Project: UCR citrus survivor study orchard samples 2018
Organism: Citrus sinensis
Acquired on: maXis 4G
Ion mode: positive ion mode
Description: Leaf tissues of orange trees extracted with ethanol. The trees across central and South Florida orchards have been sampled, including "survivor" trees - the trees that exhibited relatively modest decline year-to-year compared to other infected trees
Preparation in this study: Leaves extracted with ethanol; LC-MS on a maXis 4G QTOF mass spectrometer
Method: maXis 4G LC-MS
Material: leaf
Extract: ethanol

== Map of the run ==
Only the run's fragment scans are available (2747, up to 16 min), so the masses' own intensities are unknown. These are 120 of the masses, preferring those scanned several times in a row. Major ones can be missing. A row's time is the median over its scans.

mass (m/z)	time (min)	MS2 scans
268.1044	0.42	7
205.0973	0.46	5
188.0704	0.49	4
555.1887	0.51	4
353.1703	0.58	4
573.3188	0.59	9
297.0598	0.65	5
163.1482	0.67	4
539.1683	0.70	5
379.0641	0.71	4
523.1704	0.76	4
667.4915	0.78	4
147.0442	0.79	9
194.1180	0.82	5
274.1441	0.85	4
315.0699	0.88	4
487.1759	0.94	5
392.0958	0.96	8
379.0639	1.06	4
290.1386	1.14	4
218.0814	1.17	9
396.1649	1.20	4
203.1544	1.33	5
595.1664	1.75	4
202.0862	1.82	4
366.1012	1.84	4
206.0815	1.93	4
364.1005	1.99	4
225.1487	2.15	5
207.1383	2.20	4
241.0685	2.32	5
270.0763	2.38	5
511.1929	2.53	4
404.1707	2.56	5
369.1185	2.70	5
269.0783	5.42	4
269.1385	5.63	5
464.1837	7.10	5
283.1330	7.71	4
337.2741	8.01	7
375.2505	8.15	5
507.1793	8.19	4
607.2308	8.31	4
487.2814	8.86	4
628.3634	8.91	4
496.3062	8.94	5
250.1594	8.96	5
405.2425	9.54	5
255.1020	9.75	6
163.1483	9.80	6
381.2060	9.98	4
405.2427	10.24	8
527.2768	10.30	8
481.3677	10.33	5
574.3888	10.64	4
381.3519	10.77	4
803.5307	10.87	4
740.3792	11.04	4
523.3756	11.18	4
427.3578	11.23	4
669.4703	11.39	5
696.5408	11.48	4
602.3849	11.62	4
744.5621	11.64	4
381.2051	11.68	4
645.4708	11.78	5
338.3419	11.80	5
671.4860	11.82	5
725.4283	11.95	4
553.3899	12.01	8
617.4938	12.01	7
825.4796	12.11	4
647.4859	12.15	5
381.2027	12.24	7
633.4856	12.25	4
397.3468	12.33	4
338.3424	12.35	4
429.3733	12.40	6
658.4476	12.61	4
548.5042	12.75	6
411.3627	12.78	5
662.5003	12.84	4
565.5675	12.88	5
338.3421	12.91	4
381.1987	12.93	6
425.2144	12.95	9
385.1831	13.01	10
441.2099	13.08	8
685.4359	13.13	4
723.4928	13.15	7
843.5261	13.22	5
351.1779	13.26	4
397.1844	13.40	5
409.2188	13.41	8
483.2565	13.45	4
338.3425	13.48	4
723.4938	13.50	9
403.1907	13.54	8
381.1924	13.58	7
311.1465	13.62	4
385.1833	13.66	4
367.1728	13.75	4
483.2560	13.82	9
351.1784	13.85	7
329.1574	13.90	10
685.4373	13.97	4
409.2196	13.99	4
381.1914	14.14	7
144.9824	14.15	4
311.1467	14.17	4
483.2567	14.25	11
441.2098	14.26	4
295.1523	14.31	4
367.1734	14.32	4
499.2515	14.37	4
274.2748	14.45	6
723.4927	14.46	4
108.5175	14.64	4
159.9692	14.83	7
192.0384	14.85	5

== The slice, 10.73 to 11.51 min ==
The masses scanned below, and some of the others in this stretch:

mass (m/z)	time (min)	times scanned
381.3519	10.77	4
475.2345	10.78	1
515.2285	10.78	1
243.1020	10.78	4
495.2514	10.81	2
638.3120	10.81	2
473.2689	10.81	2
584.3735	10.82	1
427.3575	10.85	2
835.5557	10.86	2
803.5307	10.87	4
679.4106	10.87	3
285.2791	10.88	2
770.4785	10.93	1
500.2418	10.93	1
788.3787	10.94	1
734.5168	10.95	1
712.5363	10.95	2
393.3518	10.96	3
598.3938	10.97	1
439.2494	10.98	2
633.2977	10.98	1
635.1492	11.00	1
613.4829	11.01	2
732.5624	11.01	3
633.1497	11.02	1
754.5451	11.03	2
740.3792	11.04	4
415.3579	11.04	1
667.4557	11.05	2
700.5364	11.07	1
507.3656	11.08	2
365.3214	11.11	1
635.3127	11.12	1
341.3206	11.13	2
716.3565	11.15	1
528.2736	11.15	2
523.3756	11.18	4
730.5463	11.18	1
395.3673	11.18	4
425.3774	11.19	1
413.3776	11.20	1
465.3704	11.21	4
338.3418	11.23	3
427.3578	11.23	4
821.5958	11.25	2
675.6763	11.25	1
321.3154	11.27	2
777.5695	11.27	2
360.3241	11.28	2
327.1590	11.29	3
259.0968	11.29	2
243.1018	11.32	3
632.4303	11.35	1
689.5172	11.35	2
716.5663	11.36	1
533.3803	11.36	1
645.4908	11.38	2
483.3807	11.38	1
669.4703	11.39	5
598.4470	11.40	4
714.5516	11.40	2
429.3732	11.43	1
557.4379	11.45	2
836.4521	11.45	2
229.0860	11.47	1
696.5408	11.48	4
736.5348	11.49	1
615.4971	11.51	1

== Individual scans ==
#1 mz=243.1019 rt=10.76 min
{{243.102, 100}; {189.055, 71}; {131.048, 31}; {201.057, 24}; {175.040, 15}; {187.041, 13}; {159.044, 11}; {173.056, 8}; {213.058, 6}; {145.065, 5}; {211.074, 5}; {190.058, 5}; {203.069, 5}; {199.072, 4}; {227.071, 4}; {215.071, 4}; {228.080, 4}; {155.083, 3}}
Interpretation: The ion is C15H15O3+. Class: Coumarins and derivatives.
Annotated peaks: 131.048 = C9H7O+; 145.065 = C10H9O+ loss of C5H6O2; 159.044 = C10H7O2+ loss of C5H8O; 175.040 = C10H7O3+ loss of C5H8; 189.055 = C11H9O3+ loss of C4H6; 203.069 = C12H11O3+ loss of C3H4; 211.074 = C14H11O2+ loss of CH4O; 215.071 = C13H11O3+ loss of C2H4; 227.071 = C14H11O3+ loss of CH4; 243.102 = precursor

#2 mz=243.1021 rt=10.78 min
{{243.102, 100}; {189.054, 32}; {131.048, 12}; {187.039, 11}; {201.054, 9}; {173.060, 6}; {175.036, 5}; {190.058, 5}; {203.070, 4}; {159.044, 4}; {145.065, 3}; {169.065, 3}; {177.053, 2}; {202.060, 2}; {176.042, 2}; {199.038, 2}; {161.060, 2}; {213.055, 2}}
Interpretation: The ion is C15H15O3+. Class: Coumarins and derivatives.
Annotated peaks: 131.048 = C9H7O+; 145.065 = C10H9O+ loss of C5H6O2; 159.044 = C10H7O2+ loss of C5H8O; 161.060 = C10H9O2+ loss of C5H6O; 169.065 = C12H9O+ loss of C3H6O2; 173.060 = C11H9O2+ loss of C4H6O; 187.039 = C11H7O3+ loss of C4H8; 189.054 = C11H9O3+ loss of C4H6; 199.038 = C12H7O3+ loss of C3H8; 201.054 = C12H9O3+ loss of C3H6; 203.070 = C12H11O3+ loss of C3H4; 213.055 = C13H9O3+ loss of C2H6; 243.102 = precursor

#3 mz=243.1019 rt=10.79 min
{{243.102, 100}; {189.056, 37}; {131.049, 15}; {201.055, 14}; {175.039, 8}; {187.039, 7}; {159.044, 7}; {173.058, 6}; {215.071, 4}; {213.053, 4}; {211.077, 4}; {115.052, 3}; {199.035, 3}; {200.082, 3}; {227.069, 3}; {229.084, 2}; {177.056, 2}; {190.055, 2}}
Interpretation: The ion is C15H15O3+. Class: Coumarins and derivatives.
Annotated peaks: 131.049 = C9H7O+; 159.044 = C10H7O2+ loss of C5H8O; 175.039 = C10H7O3+ loss of C5H8; 187.039 = C11H7O3+ loss of C4H8; 201.055 = C12H9O3+ loss of C3H6; 215.071 = C13H11O3+ loss of C2H4; 227.069 = C14H11O3+ loss of CH4; 243.102 = precursor

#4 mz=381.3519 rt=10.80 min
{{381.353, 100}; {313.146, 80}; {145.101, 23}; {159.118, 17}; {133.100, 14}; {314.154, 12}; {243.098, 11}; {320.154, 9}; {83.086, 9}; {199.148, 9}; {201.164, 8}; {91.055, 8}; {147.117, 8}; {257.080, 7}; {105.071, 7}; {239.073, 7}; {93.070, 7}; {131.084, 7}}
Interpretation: Tentative composition C28H45+. This scan alone may not settle the call.

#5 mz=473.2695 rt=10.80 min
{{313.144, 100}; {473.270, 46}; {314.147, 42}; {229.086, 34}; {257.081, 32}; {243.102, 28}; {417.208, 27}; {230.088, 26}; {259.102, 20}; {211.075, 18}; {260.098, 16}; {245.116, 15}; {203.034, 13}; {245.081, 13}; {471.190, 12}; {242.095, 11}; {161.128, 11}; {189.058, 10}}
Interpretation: Low-mass fragments fit 161.128 C7H17N2O2+.

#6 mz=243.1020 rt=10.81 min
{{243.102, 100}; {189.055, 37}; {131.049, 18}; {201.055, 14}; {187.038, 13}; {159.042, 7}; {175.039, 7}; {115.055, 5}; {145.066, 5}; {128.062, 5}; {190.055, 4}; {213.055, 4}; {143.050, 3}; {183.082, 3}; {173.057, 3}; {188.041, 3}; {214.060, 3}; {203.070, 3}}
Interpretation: The ion is C15H15O3+. Class: Coumarins and derivatives.
Annotated peaks: 128.062 = C10H8+•; 131.049 = C9H7O+; 143.050 = C10H7O+; 175.039 = C10H7O3+ loss of C5H8; 187.038 = C11H7O3+ loss of C4H8; 189.055 = C11H9O3+ loss of C4H6; 201.055 = C12H9O3+ loss of C3H6; 203.070 = C12H11O3+ loss of C3H4; 213.055 = C13H9O3+ loss of C2H6; 243.102 = precursor

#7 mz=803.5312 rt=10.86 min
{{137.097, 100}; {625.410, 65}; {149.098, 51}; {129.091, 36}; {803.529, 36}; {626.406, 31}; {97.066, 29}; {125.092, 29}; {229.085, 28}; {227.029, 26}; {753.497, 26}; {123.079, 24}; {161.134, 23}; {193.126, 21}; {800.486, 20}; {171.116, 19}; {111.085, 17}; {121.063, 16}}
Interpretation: Tentative composition C46H75O11+.

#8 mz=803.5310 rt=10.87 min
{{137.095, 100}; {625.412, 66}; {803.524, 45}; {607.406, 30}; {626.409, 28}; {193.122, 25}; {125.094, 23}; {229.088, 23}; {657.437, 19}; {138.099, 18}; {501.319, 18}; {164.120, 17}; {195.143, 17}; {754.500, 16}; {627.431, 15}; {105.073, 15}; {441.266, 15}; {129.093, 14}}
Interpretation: Not annotated.

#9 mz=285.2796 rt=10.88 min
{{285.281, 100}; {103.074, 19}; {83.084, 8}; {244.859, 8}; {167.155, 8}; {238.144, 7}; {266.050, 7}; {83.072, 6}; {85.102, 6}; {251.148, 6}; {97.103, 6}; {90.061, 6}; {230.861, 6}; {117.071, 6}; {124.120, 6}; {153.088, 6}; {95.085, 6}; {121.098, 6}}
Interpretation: Low-mass fragments fit 85.102 C6H13+.

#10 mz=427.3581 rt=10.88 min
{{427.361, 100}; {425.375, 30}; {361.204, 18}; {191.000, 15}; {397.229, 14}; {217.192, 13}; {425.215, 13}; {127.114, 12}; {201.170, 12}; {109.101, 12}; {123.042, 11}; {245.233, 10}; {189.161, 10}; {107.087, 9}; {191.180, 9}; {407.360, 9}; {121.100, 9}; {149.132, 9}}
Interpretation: Low-mass fragments fit 149.132 C11H17+, 121.100 C9H13+, 109.101 C8H13+.

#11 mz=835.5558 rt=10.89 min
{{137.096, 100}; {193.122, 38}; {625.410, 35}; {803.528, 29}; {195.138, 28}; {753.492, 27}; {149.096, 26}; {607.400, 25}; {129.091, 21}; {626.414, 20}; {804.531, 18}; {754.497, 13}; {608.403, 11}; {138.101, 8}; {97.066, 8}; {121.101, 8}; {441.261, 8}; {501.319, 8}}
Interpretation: Tentative composition C47H79O12+.
Annotated peaks: 97.066 = C6H9O+; 121.101 = C9H13+; 129.091 = C7H13O2+; 137.096 = C9H13O+; 149.096 = C10H13O+; 193.122 = C12H17O2+; 195.138 = C12H19O2+; 441.261 = C27H37O5+; 501.319 = C30H45O6+; 626.414 = C38H58O7+•; 753.492 = C45H69O9+; 803.528 = C46H75O11+ loss of CH4O

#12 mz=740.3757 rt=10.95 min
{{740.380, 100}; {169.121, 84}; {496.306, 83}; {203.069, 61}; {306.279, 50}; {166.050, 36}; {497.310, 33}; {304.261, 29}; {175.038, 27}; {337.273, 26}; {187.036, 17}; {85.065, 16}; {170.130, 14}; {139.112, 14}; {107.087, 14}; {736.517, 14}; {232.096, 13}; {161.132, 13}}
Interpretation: Low-mass fragments fit 161.132 C12H17+, 139.112 C9H15O+.

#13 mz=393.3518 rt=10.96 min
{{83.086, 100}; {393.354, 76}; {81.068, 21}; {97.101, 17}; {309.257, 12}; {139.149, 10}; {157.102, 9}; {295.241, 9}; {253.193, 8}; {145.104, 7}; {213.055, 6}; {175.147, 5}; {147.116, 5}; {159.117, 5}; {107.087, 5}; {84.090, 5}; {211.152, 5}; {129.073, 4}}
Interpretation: Tentative composition C29H45+. This ion alone may not settle the call.
Annotated peaks: 83.086 = C6H11+; 97.101 = C7H13+; 147.116 = C11H15+; 157.102 = C12H13+; 159.117 = C12H15+; 175.147 = C13H19+; 295.241 = C22H31+ loss of C7H14; 309.257 = C23H33+ loss of C6H12; 393.354 = precursor

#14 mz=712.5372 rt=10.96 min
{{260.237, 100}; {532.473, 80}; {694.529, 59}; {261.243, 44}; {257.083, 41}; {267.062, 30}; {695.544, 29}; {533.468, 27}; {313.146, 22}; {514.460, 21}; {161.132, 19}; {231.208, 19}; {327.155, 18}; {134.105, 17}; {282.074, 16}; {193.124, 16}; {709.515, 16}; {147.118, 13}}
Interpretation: Tentatively the lipid HexCer 34:3;O3 (C40H73NO9, [M+H]+).

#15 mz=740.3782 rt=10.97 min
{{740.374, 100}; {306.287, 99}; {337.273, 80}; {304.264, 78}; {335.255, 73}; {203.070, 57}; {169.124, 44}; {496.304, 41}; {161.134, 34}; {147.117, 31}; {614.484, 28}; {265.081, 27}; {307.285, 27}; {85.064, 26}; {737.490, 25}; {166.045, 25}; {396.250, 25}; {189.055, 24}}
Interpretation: Low-mass fragments fit 147.117 C11H15+.

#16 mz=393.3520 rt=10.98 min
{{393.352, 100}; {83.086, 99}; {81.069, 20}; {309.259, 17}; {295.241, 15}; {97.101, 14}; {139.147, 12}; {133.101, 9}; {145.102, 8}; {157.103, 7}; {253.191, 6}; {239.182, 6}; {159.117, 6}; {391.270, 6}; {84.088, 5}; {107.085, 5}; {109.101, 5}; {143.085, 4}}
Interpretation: Tentative composition C29H45+.
Chance of each structure: 7alpha-Hydroxystigmasterol, CCC(C=CC(C)C1CCC2C3C(O)C=C4CC(O)CCC4(C)C3CCC12C)C(C)C as [M+H-2H2O]+ (0.08); CCC(C=CC(C)C1CCC2C3C=CC4=CC=CCC4(C)C3CCC12C)C(C)C as [M+H]+ (0.05); CCC(C=CC(C)C1CCC2C3CC=C4CC(O)CC(O)C4(C)C3CCC12C)C(C)C as [M+H-2H2O]+ (0.05); something else (0.82)
Annotated peaks: 81.069 = C6H9+; 83.086 = C6H11+; 97.101 = C7H13+; 107.085 = C8H11+; 109.101 = C8H13+; 133.101 = C10H13+; 139.147 = C10H19+; 143.085 = C11H11+; 159.117 = C12H15+; 295.241 = C22H31+ loss of C7H14; 309.259 = C23H33+ loss of C6H12; 393.352 = precursor

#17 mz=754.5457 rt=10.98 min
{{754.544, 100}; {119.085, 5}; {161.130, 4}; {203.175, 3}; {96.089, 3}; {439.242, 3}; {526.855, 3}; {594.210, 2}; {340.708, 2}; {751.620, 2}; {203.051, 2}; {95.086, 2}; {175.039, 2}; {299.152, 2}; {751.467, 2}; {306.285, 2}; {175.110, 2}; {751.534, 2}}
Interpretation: Tentative composition C40H77NNaO10+. This scan alone may not settle the call.

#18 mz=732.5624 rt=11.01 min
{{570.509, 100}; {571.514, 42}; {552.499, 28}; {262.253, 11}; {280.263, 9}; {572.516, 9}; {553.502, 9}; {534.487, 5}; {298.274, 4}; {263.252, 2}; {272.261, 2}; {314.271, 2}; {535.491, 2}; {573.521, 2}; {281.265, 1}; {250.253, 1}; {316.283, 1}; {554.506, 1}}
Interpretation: Likely formula C40H77NO10 ([M+H]+, ion C40H78NO10+). Class: Sphingolipids.
Annotated peaks: 262.253 = C18H32N+; 280.263 = C18H34NO+; 298.274 = C18H36NO2+; 534.487 = C34H64NO3+; 552.499 = C34H66NO4+; 570.509 = C34H68NO5+

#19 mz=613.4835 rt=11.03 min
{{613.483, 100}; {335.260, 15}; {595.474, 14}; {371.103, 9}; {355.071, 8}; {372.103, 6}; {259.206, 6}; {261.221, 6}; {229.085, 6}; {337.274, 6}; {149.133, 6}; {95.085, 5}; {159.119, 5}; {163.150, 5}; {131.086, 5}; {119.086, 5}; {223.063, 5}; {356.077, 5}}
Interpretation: The ion is C39H65O5+. This scan alone may not settle the call.

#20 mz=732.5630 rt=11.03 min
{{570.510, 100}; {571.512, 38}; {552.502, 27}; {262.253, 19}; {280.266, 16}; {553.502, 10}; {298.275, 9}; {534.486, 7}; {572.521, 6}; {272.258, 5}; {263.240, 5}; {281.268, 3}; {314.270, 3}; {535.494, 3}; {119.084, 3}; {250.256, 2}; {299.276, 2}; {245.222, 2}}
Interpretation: Probably HexCer 34:1;O4, C40H77NO10, as [M+H]+. This scan alone may not settle the call.
Annotated peaks: 262.253 = C18H32N+; 272.258 = C16H34NO2+; 298.275 = C18H36NO2+; 534.486 = C34H64NO3+; 570.510 = C34H68NO5+

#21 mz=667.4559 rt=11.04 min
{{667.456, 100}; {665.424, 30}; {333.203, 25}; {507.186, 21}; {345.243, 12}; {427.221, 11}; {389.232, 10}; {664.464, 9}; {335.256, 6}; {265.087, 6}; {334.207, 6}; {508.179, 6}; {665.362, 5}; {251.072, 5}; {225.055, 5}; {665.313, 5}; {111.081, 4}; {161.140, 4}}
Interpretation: Low-mass fragments fit 161.140 C6H17N4O+, 111.081 C7H11O+.

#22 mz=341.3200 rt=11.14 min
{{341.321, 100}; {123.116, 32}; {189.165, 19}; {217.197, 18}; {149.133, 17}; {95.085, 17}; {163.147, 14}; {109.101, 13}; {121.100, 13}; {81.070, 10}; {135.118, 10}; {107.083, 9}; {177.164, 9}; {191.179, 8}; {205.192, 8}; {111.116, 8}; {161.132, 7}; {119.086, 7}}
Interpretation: The ion is C25H41+.
Annotated peaks: 81.070 = C6H9+; 95.085 = C7H11+; 109.101 = C8H13+; 111.116 = C8H15+; 119.086 = C9H11+; 123.116 = C9H15+; 149.133 = C11H17+; 161.132 = C12H17+; 163.147 = C12H19+; 177.164 = C13H21+; 191.179 = C14H23+; 341.321 = precursor

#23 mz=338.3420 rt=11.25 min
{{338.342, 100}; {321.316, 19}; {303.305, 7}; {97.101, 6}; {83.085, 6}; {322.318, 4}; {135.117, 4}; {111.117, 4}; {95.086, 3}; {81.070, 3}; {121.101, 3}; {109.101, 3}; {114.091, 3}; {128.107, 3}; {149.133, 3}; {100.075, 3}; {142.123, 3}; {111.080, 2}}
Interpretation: FA 22:1 amide, C22H43NO, [M+H]+ (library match). (fatty acid amide).
Annotated peaks: 81.070 = C6H9+; 83.085 = C6H11+; 95.086 = C7H11+; 97.101 = C7H13+; 100.075 = C5H10NO+; 109.101 = C8H13+; 111.080 = C7H11O+; 111.117 = C8H15+; 114.091 = C6H12NO+; 121.101 = C9H13+; 128.107 = C7H14NO+; 135.117 = C10H15+; 142.123 = C8H16NO+; 149.133 = C11H17+; 303.305 = C22H39+ loss of H2O + NH3; 321.316 = C22H41O+ loss of NH3; 338.342 = precursor

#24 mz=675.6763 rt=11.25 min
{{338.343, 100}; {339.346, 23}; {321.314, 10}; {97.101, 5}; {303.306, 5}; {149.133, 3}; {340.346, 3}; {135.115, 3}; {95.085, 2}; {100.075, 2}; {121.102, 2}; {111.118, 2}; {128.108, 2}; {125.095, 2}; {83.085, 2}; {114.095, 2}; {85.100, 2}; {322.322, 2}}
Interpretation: Comes out with scan 23, and the two masses fit one molecule, C22H43NO, as [M+H]+ there and [2M+H]+ here. That would make the ion C44H87N2O2+.
Annotated peaks: 97.101 = C7H13+; 303.306 = C22H39+; 321.314 = C22H41O+; 338.343 = C22H44NO+

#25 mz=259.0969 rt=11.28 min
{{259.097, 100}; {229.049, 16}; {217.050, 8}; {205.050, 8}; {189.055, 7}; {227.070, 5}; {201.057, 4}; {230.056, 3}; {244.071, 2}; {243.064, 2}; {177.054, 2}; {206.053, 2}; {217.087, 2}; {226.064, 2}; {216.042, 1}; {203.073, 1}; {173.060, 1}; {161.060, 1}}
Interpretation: The ion is C15H15O4+.
Annotated peaks: 161.060 = C10H9O2+ loss of C5H6O2; 173.060 = C11H9O2+ loss of C4H6O2; 177.054 = C10H9O3+ loss of C5H6O; 189.055 = C11H9O3+ loss of C4H6O; 205.050 = C11H9O4+ loss of C4H6; 217.050 = C12H9O4+ loss of C3H6; 217.087 = C13H13O3+ loss of C2H2O; 227.070 = C14H11O3+ loss of CH4O; 229.049 = C13H9O4+ loss of C2H6; 230.056 = C13H10O4+•; 243.064 = C14H11O4+ loss of CH4; 259.097 = precursor

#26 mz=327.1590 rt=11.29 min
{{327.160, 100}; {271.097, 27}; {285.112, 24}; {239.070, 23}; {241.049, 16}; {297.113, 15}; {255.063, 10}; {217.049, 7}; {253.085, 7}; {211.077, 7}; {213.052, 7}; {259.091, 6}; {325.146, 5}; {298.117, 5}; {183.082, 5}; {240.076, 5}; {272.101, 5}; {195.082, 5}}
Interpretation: Likely formula C20H22O4 ([M+H]+, ion C20H23O4+).
Chance of each structure for C20H22O4 [M+H]+: Dentatin, C=CC(C)(C)c1c2c(c(OC)c3ccc(=O)oc13)C=CC(C)(C)O2 (0.29); C=CC(C)(C)c1c(OC)c2c(c3ccc(=O)oc13)OC(C)(C)C=C2 (0.17); something else (0.54)
Annotated peaks: 217.049 = C12H9O4+; 239.070 = C15H11O3+ loss of C5H12O; 241.049 = C14H9O4+ loss of C6H14; 253.085 = C16H13O3+ loss of C4H10O; 271.097 = C16H15O4+ loss of C4H8; 285.112 = C17H17O4+ loss of C3H6; 297.113 = C18H17O4+ loss of C2H6; 327.160 = precursor

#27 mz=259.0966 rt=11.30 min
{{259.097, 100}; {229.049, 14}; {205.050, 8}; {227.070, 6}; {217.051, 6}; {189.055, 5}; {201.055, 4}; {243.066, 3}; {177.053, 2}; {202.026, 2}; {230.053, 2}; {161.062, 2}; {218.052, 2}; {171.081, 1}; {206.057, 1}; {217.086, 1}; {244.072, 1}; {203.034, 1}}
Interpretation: The ion is C15H15O4+. Class: Coumarins and derivatives.
Annotated peaks: 171.081 = C12H11O+ loss of C3H4O3; 189.055 = C11H9O3+ loss of C4H6O; 201.055 = C12H9O3+ loss of C3H6O; 202.026 = C11H6O4+•; 203.034 = C11H7O4+ loss of C4H8; 205.050 = C11H9O4+ loss of C4H6; 217.086 = C13H13O3+ loss of C2H2O; 227.070 = C14H11O3+ loss of CH4O; 229.049 = C13H9O4+ loss of C2H6; 243.066 = C14H11O4+ loss of CH4; 259.097 = precursor

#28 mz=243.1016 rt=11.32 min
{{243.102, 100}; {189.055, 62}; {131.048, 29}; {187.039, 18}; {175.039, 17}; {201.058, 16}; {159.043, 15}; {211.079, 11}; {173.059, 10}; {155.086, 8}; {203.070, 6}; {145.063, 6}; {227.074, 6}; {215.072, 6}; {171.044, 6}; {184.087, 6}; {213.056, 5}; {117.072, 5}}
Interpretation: The ion is C15H15O3+. Class: Coumarins and derivatives.
Annotated peaks: 131.048 = C9H7O+; 155.086 = C12H11+ loss of C3H4O3; 159.043 = C10H7O2+ loss of C5H8O; 171.044 = C11H7O2+ loss of C4H8O; 173.059 = C11H9O2+ loss of C4H6O; 175.039 = C10H7O3+ loss of C5H8; 187.039 = C11H7O3+ loss of C4H8; 189.055 = C11H9O3+ loss of C4H6; 203.070 = C12H11O3+ loss of C3H4; 243.102 = precursor

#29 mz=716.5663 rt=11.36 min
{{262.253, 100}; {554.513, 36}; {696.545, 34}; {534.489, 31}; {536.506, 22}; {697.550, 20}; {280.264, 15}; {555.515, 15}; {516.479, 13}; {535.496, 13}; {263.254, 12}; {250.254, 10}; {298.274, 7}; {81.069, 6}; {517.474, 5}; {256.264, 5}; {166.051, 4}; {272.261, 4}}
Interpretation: Likely formula C40H77NO9 ([M+H]+, ion C40H78NO9+).
Annotated peaks: 250.254 = C17H32N+; 256.264 = C16H34NO+; 262.253 = C18H32N+; 280.264 = C18H34NO+; 298.274 = C18H36NO2+; 534.489 = C34H64NO3+; 554.513 = C34H68NO4+; 697.550 = C40H75NO8+•

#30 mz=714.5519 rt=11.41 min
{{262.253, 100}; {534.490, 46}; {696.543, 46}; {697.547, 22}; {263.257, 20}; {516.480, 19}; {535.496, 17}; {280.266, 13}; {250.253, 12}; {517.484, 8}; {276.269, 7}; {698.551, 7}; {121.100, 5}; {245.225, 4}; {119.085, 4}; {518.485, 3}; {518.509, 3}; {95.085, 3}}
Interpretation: Tentatively the lipid HexCer 34:2;O3 (C40H75NO9, [M+H]+).
Annotated peaks: 121.100 = C9H13+; 245.225 = C18H29+; 250.253 = C17H32N+; 262.253 = C18H32N+; 276.269 = C19H34N+; 534.490 = C34H64NO3+; 696.543 = C40H74NO8+ loss of H2O

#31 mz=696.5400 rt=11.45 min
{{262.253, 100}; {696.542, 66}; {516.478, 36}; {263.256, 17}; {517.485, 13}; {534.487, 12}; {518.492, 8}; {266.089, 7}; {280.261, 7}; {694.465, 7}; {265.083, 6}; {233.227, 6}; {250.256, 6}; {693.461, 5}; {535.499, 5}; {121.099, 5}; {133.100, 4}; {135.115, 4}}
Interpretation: Elutes with scan 30, and the two masses fit one molecule, C40H75NO9, as [M+H]+ there and [M+H-H2O]+ here. The ion is then C40H74NO8+.
Annotated peaks: 133.100 = C10H13+; 233.227 = C17H29+; 262.253 = C18H32N+; 516.478 = C34H62NO2+; 518.492 = C34H64NO2+; 534.487 = C34H64NO3+; 696.542 = precursor

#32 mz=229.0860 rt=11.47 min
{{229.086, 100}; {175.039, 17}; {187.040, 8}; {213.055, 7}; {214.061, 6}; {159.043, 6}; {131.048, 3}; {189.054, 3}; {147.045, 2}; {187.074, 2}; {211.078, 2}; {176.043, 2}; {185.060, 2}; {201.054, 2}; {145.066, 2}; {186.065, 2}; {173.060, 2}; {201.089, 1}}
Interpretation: The ion is C14H13O3+.
Annotated peaks: 131.048 = C9H7O+ loss of C5H6O2; 147.045 = C9H7O2+ loss of C5H6O; 159.043 = C10H7O2+ loss of C4H6O; 173.060 = C11H9O2+ loss of C3H4O; 175.039 = C10H7O3+ loss of C4H6; 185.060 = C12H9O2+ loss of C2H4O; 187.040 = C11H7O3+ loss of C3H6; 187.074 = C12H11O2+ loss of C2H2O; 189.054 = C11H9O3+ loss of C3H4; 201.054 = C12H9O3+ loss of C2H4; 213.055 = C13H9O3+ loss of CH4; 214.061 = C13H10O3+•; 229.086 = precursor

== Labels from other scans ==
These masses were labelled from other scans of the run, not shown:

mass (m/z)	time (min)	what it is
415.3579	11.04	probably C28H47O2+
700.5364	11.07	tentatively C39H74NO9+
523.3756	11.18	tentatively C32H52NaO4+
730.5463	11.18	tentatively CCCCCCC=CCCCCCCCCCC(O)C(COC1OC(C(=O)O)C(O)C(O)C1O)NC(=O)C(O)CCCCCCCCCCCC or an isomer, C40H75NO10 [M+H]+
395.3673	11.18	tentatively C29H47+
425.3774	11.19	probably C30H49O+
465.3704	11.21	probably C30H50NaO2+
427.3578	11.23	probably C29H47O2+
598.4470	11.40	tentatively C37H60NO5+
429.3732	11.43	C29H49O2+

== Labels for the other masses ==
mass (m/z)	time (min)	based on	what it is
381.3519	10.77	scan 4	tentatively C28H45+
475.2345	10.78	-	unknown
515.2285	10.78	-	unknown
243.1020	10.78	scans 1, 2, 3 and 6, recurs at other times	C15H15O3+ (perhaps background, or a peak's tail)
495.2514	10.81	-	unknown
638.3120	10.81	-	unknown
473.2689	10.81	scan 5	unknown
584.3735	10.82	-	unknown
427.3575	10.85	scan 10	unknown
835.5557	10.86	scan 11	tentatively C47H79O12+
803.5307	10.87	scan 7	tentatively C46H75O11+
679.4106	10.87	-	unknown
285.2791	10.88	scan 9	unknown
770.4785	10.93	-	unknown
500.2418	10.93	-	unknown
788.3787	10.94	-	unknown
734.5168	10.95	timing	probably [M+Na]+ of the molecule that gives 712.5363 (tentatively HexCer 34:3;O3)
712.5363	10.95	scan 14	tentatively HexCer 34:3;O3, C40H73NO9 [M+H]+
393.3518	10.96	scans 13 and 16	tentatively C29H45+
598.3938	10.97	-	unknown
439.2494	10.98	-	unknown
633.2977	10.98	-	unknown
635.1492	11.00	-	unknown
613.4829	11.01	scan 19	probably C39H65O5+
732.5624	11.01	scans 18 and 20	likely HexCer 34:1;O4, C40H77NO10 [M+H]+
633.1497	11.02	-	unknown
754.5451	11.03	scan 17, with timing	probably [M+Na]+ of the molecule that gives 732.5624 (likely HexCer 34:1;O4)
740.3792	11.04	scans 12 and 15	unknown
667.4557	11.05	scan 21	unknown
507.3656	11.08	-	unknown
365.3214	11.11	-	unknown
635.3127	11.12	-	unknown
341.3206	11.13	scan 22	C25H41+
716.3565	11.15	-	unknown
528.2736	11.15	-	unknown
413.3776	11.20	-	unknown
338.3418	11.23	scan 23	putatively FA 22:1 amide, C22H43NO [M+H]+, usually a lab contaminant
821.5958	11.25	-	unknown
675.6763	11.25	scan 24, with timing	probably [2M+H]+ of the molecule that gives 338.3418 (putatively FA 22:1 amide), usually a lab contaminant
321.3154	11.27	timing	probably [M+H-NH3]+ of the molecule that gives 338.3418 (putatively FA 22:1 amide), usually a lab contaminant
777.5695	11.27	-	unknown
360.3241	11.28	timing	probably [M+Na]+ of the molecule that gives 338.3418 (putatively FA 22:1 amide), usually a lab contaminant
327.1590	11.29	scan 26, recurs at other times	probably C20H22O4 [M+H]+ (perhaps background, or a peak's tail)
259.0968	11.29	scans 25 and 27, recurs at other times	C15H15O4+ (perhaps background, or a peak's tail)
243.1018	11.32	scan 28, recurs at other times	C15H15O3+ (perhaps background, or a peak's tail)
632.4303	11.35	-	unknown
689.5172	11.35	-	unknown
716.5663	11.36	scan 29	probably C40H77NO9 [M+H]+
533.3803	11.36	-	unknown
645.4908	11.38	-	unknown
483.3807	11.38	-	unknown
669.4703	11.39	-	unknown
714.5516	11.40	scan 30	tentatively HexCer 34:2;O3, C40H75NO9 [M+H]+
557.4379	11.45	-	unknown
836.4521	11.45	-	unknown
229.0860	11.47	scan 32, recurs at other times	C14H13O3+ (perhaps background, or a peak's tail)
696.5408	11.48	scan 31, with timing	probably [M+H-H2O]+ of the molecule that gives 714.5516 (tentatively HexCer 34:2;O3)
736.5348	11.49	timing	probably [M+Na]+ of the molecule that gives 714.5516 (tentatively HexCer 34:2;O3)
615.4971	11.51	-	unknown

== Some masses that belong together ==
- At 10.95 min, 2 masses probably come from one molecule, tentatively HexCer 34:3;O3 (C40H73NO9): 712.5363 [M+H]+ and 734.5168 [M+Na]+.
- At 11.01 min, 2 masses probably come from one molecule, likely HexCer 34:1;O4 (C40H77NO10): 732.5624 [M+H]+ and 754.5451 [M+Na]+.
- At 11.23 min, 4 masses probably come from one molecule, putatively FA 22:1 amide (C22H43NO), usually a lab contaminant: 338.3418 [M+H]+, 360.3241 [M+Na]+, 675.6763 [2M+H]+ and 321.3154 [M+H-NH3]+.
- At 11.40 min, 3 masses probably come from one molecule, tentatively HexCer 34:2;O3 (C40H75NO9): 714.5516 [M+H]+, 736.5348 [M+Na]+ and 696.5408 [M+H-H2O]+.